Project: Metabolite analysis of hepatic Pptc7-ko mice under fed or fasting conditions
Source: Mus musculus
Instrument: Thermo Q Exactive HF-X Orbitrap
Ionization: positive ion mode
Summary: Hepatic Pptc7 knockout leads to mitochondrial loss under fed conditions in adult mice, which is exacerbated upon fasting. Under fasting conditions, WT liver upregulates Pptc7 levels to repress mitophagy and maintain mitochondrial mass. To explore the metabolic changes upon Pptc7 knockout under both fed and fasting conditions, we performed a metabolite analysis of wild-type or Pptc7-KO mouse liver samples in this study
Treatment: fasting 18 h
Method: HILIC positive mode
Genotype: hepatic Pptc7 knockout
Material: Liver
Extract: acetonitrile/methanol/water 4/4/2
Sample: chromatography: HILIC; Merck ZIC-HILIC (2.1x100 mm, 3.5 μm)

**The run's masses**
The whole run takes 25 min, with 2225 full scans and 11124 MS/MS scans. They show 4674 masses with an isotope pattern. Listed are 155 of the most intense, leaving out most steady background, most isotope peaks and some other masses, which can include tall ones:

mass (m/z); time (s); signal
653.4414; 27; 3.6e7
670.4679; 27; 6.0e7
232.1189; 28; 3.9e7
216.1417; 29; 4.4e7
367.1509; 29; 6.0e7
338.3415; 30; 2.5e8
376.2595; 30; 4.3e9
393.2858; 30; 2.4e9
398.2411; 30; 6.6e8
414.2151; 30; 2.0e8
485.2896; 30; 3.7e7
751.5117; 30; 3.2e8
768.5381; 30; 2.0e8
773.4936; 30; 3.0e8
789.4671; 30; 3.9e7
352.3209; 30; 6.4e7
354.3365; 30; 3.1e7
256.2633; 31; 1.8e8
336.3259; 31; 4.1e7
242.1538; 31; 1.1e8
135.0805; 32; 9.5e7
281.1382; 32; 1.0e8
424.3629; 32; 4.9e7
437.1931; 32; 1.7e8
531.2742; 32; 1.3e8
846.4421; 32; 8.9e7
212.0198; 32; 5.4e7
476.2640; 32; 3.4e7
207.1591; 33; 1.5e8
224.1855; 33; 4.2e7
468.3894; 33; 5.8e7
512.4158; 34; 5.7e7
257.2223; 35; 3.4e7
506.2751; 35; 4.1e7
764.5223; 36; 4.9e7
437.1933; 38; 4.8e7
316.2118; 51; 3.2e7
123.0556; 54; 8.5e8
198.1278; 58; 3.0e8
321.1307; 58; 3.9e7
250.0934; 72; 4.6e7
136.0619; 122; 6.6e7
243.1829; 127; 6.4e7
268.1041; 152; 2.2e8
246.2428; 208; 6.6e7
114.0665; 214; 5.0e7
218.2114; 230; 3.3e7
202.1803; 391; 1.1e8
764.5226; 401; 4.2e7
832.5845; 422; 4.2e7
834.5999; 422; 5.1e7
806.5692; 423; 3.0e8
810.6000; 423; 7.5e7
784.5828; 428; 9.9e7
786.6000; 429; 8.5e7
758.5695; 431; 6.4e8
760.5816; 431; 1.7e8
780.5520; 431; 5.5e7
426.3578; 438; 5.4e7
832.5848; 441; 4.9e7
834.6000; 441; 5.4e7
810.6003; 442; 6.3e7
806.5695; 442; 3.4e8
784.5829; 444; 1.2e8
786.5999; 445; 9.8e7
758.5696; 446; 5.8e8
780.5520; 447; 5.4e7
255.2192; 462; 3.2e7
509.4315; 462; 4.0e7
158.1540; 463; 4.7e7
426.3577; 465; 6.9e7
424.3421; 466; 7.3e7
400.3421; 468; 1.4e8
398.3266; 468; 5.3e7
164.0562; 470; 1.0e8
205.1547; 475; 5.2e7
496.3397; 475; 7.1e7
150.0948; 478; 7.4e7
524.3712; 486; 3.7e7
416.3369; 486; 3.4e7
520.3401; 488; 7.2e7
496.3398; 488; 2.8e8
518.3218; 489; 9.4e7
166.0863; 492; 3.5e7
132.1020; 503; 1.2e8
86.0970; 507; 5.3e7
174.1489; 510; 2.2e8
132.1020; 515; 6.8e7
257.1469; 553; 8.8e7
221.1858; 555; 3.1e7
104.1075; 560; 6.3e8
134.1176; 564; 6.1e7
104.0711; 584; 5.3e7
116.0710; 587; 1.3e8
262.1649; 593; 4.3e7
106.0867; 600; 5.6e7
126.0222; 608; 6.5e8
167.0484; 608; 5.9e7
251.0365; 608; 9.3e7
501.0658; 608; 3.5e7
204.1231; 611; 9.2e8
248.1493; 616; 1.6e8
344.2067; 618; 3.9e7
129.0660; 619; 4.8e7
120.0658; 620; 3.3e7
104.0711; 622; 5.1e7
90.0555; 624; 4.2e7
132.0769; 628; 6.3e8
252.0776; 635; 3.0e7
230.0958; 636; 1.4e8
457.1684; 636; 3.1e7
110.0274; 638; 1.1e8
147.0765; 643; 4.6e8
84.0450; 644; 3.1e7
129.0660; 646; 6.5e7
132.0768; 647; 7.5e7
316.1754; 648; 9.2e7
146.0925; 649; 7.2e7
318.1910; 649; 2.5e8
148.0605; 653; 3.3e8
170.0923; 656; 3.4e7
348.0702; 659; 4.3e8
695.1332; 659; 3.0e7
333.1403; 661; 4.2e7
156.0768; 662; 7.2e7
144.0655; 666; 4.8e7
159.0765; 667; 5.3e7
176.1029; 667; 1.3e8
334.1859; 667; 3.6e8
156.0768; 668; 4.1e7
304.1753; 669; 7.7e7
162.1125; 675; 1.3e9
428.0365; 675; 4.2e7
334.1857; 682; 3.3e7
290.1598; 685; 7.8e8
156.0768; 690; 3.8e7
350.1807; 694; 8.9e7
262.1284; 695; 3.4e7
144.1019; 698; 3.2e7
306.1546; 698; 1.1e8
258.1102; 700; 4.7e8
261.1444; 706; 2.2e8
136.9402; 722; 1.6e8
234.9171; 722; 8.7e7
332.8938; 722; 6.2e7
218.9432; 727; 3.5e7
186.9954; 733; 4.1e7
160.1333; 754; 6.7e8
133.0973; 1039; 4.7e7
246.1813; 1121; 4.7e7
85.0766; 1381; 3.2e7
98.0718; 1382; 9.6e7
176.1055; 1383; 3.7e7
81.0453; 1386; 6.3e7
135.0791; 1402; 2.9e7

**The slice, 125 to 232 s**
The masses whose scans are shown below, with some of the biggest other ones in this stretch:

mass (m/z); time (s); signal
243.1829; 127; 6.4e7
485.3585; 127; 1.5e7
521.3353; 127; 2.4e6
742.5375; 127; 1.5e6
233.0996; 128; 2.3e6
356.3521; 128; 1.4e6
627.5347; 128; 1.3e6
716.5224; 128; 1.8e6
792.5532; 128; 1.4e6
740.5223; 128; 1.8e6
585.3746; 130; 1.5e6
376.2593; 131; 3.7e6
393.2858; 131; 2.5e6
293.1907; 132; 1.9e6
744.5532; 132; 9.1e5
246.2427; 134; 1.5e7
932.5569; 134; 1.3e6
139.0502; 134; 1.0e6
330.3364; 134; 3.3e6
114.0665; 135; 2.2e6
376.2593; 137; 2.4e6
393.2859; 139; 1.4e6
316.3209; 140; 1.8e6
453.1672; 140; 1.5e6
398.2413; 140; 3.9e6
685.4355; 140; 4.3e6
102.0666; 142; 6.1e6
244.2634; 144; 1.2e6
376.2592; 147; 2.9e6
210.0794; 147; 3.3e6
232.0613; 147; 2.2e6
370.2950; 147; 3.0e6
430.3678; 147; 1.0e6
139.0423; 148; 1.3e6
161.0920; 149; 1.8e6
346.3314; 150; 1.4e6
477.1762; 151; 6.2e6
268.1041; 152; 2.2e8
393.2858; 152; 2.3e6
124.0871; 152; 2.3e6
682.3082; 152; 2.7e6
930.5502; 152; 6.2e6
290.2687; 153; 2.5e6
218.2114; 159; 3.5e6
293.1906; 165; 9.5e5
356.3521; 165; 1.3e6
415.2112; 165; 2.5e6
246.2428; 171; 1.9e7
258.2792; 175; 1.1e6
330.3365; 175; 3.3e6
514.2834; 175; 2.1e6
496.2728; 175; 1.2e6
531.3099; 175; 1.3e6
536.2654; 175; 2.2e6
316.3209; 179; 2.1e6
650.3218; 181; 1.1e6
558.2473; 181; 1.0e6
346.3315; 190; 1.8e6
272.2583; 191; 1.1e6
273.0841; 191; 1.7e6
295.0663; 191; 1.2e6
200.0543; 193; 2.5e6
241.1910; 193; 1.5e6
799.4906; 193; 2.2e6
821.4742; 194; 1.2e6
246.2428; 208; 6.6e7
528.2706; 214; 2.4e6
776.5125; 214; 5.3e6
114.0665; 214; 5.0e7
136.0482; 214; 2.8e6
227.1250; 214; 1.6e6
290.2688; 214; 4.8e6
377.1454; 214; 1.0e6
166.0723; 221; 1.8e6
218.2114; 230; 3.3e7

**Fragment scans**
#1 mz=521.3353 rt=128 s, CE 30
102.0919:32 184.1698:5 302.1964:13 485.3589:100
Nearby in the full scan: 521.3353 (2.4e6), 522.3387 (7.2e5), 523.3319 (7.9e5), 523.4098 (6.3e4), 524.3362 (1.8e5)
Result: By mass alone: 102.0919 C5H12NO+. Candidate ion formulas, none certain: C26H50ClN2O6+, score 0.43.

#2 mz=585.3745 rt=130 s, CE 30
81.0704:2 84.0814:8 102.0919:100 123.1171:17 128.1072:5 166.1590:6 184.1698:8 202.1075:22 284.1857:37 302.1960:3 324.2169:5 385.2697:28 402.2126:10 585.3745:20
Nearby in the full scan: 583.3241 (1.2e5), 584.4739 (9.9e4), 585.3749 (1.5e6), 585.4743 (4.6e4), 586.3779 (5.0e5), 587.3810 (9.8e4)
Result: Ion formula probably C30H53N2O9+.
Structure candidates for C30H52N2O9 [M+H]+, most likely first:
  0.10 CC1(C)CC(OC(=O)CCC(=O)OC2CC(C)(C)N(CCOC(=O)CCC(=O)O)C(C)(C)C2)CC(C)(C)N1CCO (in silico)
  0.90 none of these
Peak formulas, by exact mass:
  585.3745 C30H53N2O9+ (precursor)
  402.2126 C19H32NO8+
  284.1857 C15H26NO4+
  202.1075 C9H16NO4+
  184.1698 C11H22NO+
  166.1590 C11H20N+
  128.1072 C7H14NO+
  123.1171 C9H15+
  102.0919 C5H12NO+
  84.0814 C5H10N+

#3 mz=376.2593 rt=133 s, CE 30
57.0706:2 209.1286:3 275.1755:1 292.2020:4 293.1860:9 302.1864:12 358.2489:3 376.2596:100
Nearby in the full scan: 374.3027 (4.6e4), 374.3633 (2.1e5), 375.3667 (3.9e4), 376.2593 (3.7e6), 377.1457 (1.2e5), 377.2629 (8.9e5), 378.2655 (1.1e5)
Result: Composition C21H34N3O3+; not identified further.

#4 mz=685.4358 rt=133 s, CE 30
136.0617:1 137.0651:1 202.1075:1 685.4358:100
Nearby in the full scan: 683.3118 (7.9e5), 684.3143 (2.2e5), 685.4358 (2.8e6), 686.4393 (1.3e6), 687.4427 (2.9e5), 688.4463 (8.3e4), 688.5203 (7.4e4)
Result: Composition C42H63NaO4P+; not identified further. Another ion of the same compound would help confirm this.

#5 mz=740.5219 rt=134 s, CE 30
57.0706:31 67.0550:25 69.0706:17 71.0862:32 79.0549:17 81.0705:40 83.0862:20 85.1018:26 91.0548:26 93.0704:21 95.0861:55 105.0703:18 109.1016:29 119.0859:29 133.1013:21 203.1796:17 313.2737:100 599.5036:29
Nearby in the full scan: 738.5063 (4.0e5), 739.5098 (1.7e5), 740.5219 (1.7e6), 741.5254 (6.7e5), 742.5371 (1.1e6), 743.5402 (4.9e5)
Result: Composition C41H75NO8P+; not identified further.
Peak formulas, by exact mass:
  203.1796 C15H23+
  133.1013 C10H13+
  119.0859 C9H11+
  109.1016 C8H13+
  105.0703 C8H9+
  95.0861 C7H11+
  93.0704 C7H9+
  91.0548 C7H7+
  85.1018 C6H13+
  83.0862 C6H11+
  81.0705 C6H9+
  79.0549 C6H7+
  71.0862 C5H11+
  69.0706 C5H9+
  67.0550 C5H7+
  57.0706 C4H9+

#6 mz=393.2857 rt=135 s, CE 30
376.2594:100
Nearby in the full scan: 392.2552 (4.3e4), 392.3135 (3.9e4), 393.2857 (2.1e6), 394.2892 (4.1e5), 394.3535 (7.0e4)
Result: Ion formula probably C21H37N4O3+.

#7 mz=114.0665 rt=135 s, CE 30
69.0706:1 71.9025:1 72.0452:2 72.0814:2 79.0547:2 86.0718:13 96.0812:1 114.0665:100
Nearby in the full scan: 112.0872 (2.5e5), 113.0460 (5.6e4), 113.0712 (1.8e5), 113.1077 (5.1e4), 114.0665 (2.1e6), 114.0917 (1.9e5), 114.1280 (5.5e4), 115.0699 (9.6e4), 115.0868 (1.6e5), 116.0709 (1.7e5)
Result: [M+H]+ of C4H7N3O; a weak lead is Creatinine, CN1CC(=O)NC1=N or something close to it.
Structure candidates, most likely first:
  0.26 Creatinine, CN1CC(=O)NC1=N as [M+H]+
  0.07 Creatine, CN(CC(=O)O)C(=N)N as [M+H-H2O]+
  0.67 none of these
Peak formulas, by exact mass:
  114.0665 C4H8N3O+ (precursor)
  86.0718 C3H8N3+ (loss of CO)
  72.0452 C3H6NO+ (loss of CH2N2)

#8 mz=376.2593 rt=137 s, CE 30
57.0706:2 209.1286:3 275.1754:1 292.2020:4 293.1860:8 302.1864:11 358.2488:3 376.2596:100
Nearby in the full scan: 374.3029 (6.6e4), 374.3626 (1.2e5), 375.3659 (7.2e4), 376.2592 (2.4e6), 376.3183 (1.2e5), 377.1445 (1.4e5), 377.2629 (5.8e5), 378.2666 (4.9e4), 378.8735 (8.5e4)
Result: Composition C21H34N3O3+; not identified further.

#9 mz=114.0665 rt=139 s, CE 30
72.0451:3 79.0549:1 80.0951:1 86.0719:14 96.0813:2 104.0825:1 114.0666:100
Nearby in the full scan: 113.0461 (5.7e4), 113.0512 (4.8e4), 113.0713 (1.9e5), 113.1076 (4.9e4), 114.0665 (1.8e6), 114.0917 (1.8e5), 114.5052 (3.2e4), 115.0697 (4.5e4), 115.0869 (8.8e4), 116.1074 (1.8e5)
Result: [M+H]+ of C4H7N3O; a weak lead is Creatinine, CN1CC(=O)NC1=N or something close to it.
Structure candidates, most likely first:
  0.27 Creatinine, CN1CC(=O)NC1=N as [M+H]+
  0.07 Creatine, CN(CC(=O)O)C(=N)N as [M+H-H2O]+
  0.66 none of these
Peak formulas, by exact mass:
  114.0666 C4H8N3O+ (precursor)
  86.0719 C3H8N3+ (loss of CO)
  72.0451 C3H6NO+ (loss of CH2N2)

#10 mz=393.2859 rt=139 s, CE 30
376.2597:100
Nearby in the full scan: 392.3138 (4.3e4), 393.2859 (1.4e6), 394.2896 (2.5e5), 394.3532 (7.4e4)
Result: Ion formula probably C21H37N4O3+. A better scan would help confirm this.

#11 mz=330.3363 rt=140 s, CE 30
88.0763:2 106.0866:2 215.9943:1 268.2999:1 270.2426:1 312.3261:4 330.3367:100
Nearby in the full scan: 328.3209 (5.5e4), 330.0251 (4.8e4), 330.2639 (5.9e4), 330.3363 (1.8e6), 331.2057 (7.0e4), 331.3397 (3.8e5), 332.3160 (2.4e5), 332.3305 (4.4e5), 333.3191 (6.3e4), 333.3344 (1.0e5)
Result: Composition C20H44NO2+; not identified further.

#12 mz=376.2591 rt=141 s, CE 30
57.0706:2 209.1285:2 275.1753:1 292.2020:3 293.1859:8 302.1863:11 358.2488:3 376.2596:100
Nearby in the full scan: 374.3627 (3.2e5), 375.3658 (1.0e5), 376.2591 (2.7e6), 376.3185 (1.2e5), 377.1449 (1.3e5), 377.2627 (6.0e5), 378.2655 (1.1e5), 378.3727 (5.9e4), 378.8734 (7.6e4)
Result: Composition C21H34N3O3+; not identified further.

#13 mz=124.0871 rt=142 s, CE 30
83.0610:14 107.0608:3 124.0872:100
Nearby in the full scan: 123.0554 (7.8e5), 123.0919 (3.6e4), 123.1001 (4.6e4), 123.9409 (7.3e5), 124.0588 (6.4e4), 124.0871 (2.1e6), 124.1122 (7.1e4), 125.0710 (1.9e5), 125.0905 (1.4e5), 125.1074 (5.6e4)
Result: Composition C6H10N3+; not identified further. A better scan would help confirm this.
Peak formulas, by exact mass:
  124.0872 C6H10N3+ (precursor)
  107.0608 C6H7N2+ (loss of NH3)
  83.0610 C4H7N2+ (loss of C2H3N)

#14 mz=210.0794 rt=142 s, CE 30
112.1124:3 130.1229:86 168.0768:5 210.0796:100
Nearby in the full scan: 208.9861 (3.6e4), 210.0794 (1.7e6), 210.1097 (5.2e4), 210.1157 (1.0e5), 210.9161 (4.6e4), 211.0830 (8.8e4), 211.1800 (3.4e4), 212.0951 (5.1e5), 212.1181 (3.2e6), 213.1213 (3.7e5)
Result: Likely formula C7H15NO4S ([M+H]+, ion C7H16NO4S+).
Peak formulas, by exact mass:
  210.0796 C7H16NO4S+ (precursor)
  130.1229 C7H16NO+ (loss of SO3)

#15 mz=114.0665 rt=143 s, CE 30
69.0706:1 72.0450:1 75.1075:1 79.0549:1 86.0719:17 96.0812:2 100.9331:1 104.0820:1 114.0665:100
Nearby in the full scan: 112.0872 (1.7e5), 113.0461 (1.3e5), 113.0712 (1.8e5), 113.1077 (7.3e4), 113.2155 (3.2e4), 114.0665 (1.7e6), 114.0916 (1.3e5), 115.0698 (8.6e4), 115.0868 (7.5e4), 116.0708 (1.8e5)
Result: [M+H]+ of C4H7N3O; a weak lead is Creatinine, CN1CC(=O)NC1=N or something close to it.
Structure candidates, most likely first:
  0.27 Creatinine, CN1CC(=O)NC1=N as [M+H]+
  0.07 Creatine, CN(CC(=O)O)C(=N)N as [M+H-H2O]+
  0.66 none of these
Peak formulas, by exact mass:
  114.0665 C4H8N3O+ (precursor)
  86.0719 C3H8N3+ (loss of CO)
  72.0450 C3H6NO+ (loss of CH2N2)

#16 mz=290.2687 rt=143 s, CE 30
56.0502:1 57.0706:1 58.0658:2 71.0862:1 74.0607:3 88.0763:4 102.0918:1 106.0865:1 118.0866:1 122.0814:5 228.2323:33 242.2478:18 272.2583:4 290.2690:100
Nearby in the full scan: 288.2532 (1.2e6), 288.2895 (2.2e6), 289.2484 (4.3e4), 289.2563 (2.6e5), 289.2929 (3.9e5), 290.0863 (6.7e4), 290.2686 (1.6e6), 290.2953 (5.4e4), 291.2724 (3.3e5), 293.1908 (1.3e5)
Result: Likely formula C16H35NO3 ([M+H]+, ion C16H36NO3+).
Structure candidates for C16H35NO3 [M+H]+, most likely first:
  0.23 N,N-bis(2-hydroxyethyl)dodecan-1-amine oxide, CCCCCCCCCCCC[N+]([O-])(CCO)CCO
  0.21 2-[decyl-[2-(2-hydroxyethoxy)ethyl]amino]ethanol, CCCCCCCCCCN(CCO)CCOCCO
  0.05 1-[bis(2-hydroxyethyl)amino]dodecan-2-ol, CCCCCCCCCCC(O)CN(CCO)CCO
  0.51 none of these
Peak formulas, by exact mass:
  290.2690 C16H36NO3+ (precursor)
  242.2478 C15H32NO+ (loss of CH4O2)
  228.2323 C14H30NO+ (loss of C2H6O2)
  122.0814 C4H12NO3+
  102.0918 C5H12NO+
  88.0763 C4H10NO+
  74.0607 C3H8NO+
  58.0658 C3H8N+

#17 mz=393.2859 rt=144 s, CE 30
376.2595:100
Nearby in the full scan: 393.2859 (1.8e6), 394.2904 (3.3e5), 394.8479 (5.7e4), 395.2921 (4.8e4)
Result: Ion formula probably C21H37N4O3+.

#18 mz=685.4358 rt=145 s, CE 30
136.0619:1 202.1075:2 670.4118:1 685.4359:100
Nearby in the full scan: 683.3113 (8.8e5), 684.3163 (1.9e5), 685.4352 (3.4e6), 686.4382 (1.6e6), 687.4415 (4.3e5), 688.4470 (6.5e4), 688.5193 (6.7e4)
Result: Composition C42H63NaO4P+; not identified further. Another ion of the same compound would help confirm this.

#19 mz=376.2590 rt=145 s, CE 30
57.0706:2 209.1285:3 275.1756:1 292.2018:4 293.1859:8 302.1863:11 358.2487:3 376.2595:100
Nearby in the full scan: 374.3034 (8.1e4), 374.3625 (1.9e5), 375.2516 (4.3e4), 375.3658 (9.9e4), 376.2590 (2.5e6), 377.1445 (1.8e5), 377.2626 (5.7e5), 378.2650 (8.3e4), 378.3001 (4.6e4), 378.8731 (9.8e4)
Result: Composition C21H34N3O3+; not identified further.

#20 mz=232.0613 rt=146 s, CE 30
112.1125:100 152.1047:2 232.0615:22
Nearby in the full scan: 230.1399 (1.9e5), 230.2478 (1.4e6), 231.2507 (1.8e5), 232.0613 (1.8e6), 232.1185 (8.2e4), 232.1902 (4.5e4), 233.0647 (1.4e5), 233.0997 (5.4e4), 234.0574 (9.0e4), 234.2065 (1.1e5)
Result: Comes out with scan 14, and the two masses fit one molecule, C7H15NO4S, as [M+H]+ there and [M+Na]+ here. The ion is then C7H15NNaO4S+.
Peak formulas, by exact mass:
  232.0615 C7H15NNaO4S+ (precursor)
  112.1125 C7H14N+

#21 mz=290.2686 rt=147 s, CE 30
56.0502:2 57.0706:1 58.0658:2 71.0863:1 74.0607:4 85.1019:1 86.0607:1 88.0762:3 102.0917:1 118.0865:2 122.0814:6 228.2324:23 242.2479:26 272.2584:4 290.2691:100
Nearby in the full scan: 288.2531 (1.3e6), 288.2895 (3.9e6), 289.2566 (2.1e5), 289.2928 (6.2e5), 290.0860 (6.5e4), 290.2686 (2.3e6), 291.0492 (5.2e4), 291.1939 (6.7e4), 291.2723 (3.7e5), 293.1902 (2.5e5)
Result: Likely formula C16H35NO3 ([M+H]+, ion C16H36NO3+).
Structure candidates for C16H35NO3 [M+H]+, most likely first:
  0.23 N,N-bis(2-hydroxyethyl)dodecan-1-amine oxide, CCCCCCCCCCCC[N+]([O-])(CCO)CCO
  0.21 2-[decyl-[2-(2-hydroxyethoxy)ethyl]amino]ethanol, CCCCCCCCCCN(CCO)CCOCCO
  0.05 1-[bis(2-hydroxyethyl)amino]dodecan-2-ol, CCCCCCCCCCC(O)CN(CCO)CCO
  0.51 none of these
Peak formulas, by exact mass:
  290.2691 C16H36NO3+ (precursor)
  242.2479 C15H32NO+ (loss of CH4O2)
  228.2324 C14H30NO+ (loss of C2H6O2)
  122.0814 C4H12NO3+
  118.0865 C5H12NO2+
  88.0762 C4H10NO+
  86.0607 C4H8NO+
  74.0607 C3H8NO+
  58.0658 C3H8N+
  57.0706 C4H9+
  56.0502 C3H6N+

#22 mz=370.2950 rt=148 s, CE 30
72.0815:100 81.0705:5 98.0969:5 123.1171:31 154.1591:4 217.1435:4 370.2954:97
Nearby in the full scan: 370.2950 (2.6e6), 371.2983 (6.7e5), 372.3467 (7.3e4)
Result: [M+H]+, C21H39NO4, N1(C)C(C)(C)CC(OC(=O)CCCCCCCCC(=O)OC)CC1(C)C, Methyl 1,2,2,6,6-pentamethyl-4-piperidinyl sebacate [level 2] No standard was run, so an isomer is possible.
Peak formulas, by exact mass:
  370.2954 C21H40NO4+ (precursor)
  154.1591 C10H20N+ (*C1CC(C)(C)N(C)C(C)(C)C1)
  123.1171 C9H15+
  98.0969 C6H12N+
  81.0705 C6H9+
  72.0815 C4H10N+

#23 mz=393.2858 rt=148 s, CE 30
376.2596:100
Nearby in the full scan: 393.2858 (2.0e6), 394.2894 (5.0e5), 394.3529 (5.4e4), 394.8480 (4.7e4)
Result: Ion formula probably C21H37N4O3+.

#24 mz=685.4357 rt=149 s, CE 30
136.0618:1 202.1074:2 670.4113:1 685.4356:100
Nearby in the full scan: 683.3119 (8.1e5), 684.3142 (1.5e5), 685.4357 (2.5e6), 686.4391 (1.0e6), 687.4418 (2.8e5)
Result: Composition C42H63NaO4P+; not identified further. Another ion of the same compound would help confirm this.

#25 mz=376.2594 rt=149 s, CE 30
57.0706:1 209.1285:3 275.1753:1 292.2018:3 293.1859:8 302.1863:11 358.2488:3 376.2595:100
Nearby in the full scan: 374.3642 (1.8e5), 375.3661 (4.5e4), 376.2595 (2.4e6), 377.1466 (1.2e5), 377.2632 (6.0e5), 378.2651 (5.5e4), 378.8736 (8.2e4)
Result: Composition C21H34N3O3+; not identified further.

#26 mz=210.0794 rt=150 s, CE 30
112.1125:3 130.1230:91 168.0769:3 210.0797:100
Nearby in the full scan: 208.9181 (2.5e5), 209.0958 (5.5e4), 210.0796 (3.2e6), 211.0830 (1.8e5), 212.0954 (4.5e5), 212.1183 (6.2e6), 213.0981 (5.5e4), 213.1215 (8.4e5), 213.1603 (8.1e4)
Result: Likely formula C7H15NO4S ([M+H]+, ion C7H16NO4S+).
Peak formulas, by exact mass:
  210.0797 C7H16NO4S+ (precursor)
  130.1230 C7H16NO+ (loss of SO3)

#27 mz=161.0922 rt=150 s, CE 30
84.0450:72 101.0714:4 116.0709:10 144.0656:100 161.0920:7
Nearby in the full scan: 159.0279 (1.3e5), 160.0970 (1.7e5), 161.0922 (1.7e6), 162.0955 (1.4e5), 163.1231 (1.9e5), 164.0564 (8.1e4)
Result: Composition C6H13N2O3+; not identified further. Class: Carboxylic acids and derivatives.
Peak formulas, by exact mass:
  161.0920 C6H13N2O3+ (precursor)
  144.0656 C6H10NO3+ (loss of NH3)
  116.0709 C5H10NO2+ (loss of CH3NO)
  101.0714 C4H9N2O+ (loss of C2H4O2)
  84.0450 C4H6NO+ (loss of C2H7NO2)

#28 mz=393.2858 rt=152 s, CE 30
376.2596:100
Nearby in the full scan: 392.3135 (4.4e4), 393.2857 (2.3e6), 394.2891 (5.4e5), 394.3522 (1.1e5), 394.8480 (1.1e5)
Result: Ion formula probably C21H37N4O3+.

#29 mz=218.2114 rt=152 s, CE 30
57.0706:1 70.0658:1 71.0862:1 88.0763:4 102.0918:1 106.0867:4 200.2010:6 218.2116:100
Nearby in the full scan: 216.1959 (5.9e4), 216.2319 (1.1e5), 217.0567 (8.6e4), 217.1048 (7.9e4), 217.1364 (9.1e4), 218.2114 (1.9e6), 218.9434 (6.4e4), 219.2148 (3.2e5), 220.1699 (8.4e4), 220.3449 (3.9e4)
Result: [M+H]+ of C12H27NO2; best candidate, uncertain: 2-[2-hydroxyethyl(octyl)amino]ethanol, CCCCCCCCN(CCO)CCO. Class: Organonitrogen compounds.
Structure candidates, most likely first:
  0.59 2-[2-hydroxyethyl(octyl)amino]ethanol, CCCCCCCCN(CCO)CCO as [M+H]+
  0.07 Dodecanoic acid, CCCCCCCCCCCC(=O)O as [M+NH4]+
  0.34 none of these
Peak formulas, by exact mass:
  218.2116 C12H28NO2+ (precursor)
  200.2010 C12H26NO+ (loss of H2O)
  106.0867 C4H12NO2+
  102.0918 C5H12NO+
  88.0763 C4H10NO+
  71.0862 C5H11+
  70.0658 C4H8N+
  57.0706 C4H9+

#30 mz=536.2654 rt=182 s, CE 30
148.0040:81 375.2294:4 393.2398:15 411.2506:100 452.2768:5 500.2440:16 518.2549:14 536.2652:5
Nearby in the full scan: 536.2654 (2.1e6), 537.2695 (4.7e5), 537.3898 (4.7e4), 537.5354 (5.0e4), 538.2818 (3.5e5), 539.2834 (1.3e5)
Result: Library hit: CC(CCC(=O)NCCS(=O)(=O)O)C1CCC2C3C(O)CC4CC(=O)CCC4(C)C3CC(O)C12C; C26H43NO7S; [M+Na]+.

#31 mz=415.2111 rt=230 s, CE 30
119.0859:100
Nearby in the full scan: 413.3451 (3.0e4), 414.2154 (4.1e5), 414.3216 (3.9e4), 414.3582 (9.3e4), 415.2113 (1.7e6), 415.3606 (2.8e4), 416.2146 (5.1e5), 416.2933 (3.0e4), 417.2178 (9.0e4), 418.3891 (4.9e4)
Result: Composition C24H31O6+; not identified further.
Structure candidates, most likely first:
  0.10 CCc1ccc(C2OC3COC(c4ccc(CC)cc4)OC3C(C(O)CO)O2)cc1 as [M+H]+
  0.06 Schizandrin, COc1cc2c(c(OC)c1OC)-c1c(cc(OC)c(OC)c1OC)CC(C)(O)C(C)C2 as [M+H-H2O]+
  0.04 Dimethyldibenzylidene sorbitol, Cc1ccc(C2OC3COC(c4ccc(C)c(C)c4)OC3C(C(O)CO)O2)cc1C as [M+H]+
  0.80 none of these
Peak formulas, by exact mass:
  119.0859 C9H11+

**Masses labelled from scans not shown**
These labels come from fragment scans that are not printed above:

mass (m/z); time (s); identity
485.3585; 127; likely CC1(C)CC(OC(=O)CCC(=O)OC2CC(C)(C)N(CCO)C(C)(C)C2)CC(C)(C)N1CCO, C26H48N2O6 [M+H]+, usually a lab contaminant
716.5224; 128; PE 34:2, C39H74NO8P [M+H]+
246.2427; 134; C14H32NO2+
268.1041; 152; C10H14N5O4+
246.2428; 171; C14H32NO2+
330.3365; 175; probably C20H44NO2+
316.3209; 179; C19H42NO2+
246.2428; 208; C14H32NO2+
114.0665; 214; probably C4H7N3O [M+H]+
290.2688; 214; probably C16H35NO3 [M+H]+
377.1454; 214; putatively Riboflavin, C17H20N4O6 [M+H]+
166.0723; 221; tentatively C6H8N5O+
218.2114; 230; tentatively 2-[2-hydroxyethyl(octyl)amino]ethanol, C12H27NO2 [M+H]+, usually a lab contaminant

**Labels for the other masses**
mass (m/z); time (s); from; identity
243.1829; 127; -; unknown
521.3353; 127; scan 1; unknown
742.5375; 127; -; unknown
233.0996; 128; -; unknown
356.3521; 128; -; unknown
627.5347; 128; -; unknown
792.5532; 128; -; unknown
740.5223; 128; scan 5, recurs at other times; C41H75NO8P+ (perhaps background, or a peak's tail)
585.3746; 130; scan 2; tentatively C30H53N2O9+
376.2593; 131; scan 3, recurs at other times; probably C21H34N3O3+ (perhaps background, or a peak's tail)
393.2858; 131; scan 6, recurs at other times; tentatively C21H37N4O3+ (perhaps background, or a peak's tail)
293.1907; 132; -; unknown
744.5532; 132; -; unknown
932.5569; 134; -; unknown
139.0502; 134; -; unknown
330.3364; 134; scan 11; probably C20H44NO2+
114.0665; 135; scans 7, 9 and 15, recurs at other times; tentatively Creatinine or an isomer, C4H7N3O [M+H]+ (perhaps background, or a peak's tail)
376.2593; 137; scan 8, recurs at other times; probably C21H34N3O3+ (perhaps background, or a peak's tail)
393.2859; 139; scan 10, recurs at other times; tentatively C21H37N4O3+ (perhaps background, or a peak's tail)
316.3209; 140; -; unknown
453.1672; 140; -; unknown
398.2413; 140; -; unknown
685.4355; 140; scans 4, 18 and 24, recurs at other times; probably C42H63NaO4P+ (perhaps background, or a peak's tail)
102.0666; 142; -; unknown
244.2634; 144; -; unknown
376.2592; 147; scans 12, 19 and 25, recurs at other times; probably C21H34N3O3+ (perhaps background, or a peak's tail)
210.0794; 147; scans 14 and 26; probably C7H15NO4S [M+H]+
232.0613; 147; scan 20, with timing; probably [M+Na]+ of the molecule that gives 210.0794 (C7H15NO4S)
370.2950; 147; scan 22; putatively Methyl 1,2,2,6,6-pentamethyl-4-piperidinyl sebacate, C21H39NO4 [M+H]+, usually a lab contaminant
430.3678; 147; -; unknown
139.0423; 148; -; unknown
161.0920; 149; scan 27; C6H13N2O3+
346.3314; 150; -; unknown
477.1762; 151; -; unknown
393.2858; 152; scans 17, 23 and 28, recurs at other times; tentatively C21H37N4O3+ (perhaps background, or a peak's tail)
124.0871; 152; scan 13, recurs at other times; probably C6H10N3+ (perhaps background, or a peak's tail)
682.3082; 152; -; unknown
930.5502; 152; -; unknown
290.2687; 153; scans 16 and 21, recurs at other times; probably C16H35NO3 [M+H]+ (perhaps background, or a peak's tail)
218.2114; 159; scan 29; tentatively 2-[2-hydroxyethyl(octyl)amino]ethanol, C12H27NO2 [M+H]+, usually a lab contaminant
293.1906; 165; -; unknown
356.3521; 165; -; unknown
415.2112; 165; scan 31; C24H31O6+
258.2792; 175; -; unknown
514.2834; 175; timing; probably [M+H]+ of the molecule that gives 536.2654 (C26H43NO7S)
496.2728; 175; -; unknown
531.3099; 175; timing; probably [M+NH4]+ of the molecule that gives 536.2654 (C26H43NO7S)
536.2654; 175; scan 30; putatively CC(CCC(=O)NCCS(=O)(=O)O)C1CCC2C3C(O)CC4CC(=O)CCC4(C)C3CC(O)C12C, C26H43NO7S [M+Na]+
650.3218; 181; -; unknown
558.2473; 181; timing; probably [M+2Na-H]+ of the molecule that gives 536.2654 (C26H43NO7S)
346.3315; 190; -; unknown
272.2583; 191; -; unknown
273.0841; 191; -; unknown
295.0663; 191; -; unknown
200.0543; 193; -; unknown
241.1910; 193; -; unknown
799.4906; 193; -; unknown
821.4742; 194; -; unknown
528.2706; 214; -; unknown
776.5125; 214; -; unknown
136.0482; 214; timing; probably [M+Na]+ of the molecule that gives 114.0665 (C4H7N3O)
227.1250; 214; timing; probably [2M+H]+ of the molecule that gives 114.0665 (C4H7N3O)

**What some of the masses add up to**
- At 147 s, 2 masses probably come from one molecule, C7H15NO4S: 210.0794 [M+H]+ and 232.0613 [M+Na]+.
- At 175 s, 4 masses probably come from one molecule, putatively CC(CCC(=O)NCCS(=O)(=O)O)C1CCC2C3C(O)CC4CC(=O)CCC4(C)C3CC(O)C12C (C26H43NO7S): 536.2654 [M+Na]+, 514.2834 [M+H]+, 531.3099 [M+NH4]+ and 558.2473 [M+2Na-H]+.
- At 214 s, 3 masses probably come from one molecule, C4H7N3O: 114.0665 [M+H]+, 136.0482 [M+Na]+ and 227.1250 [2M+H]+.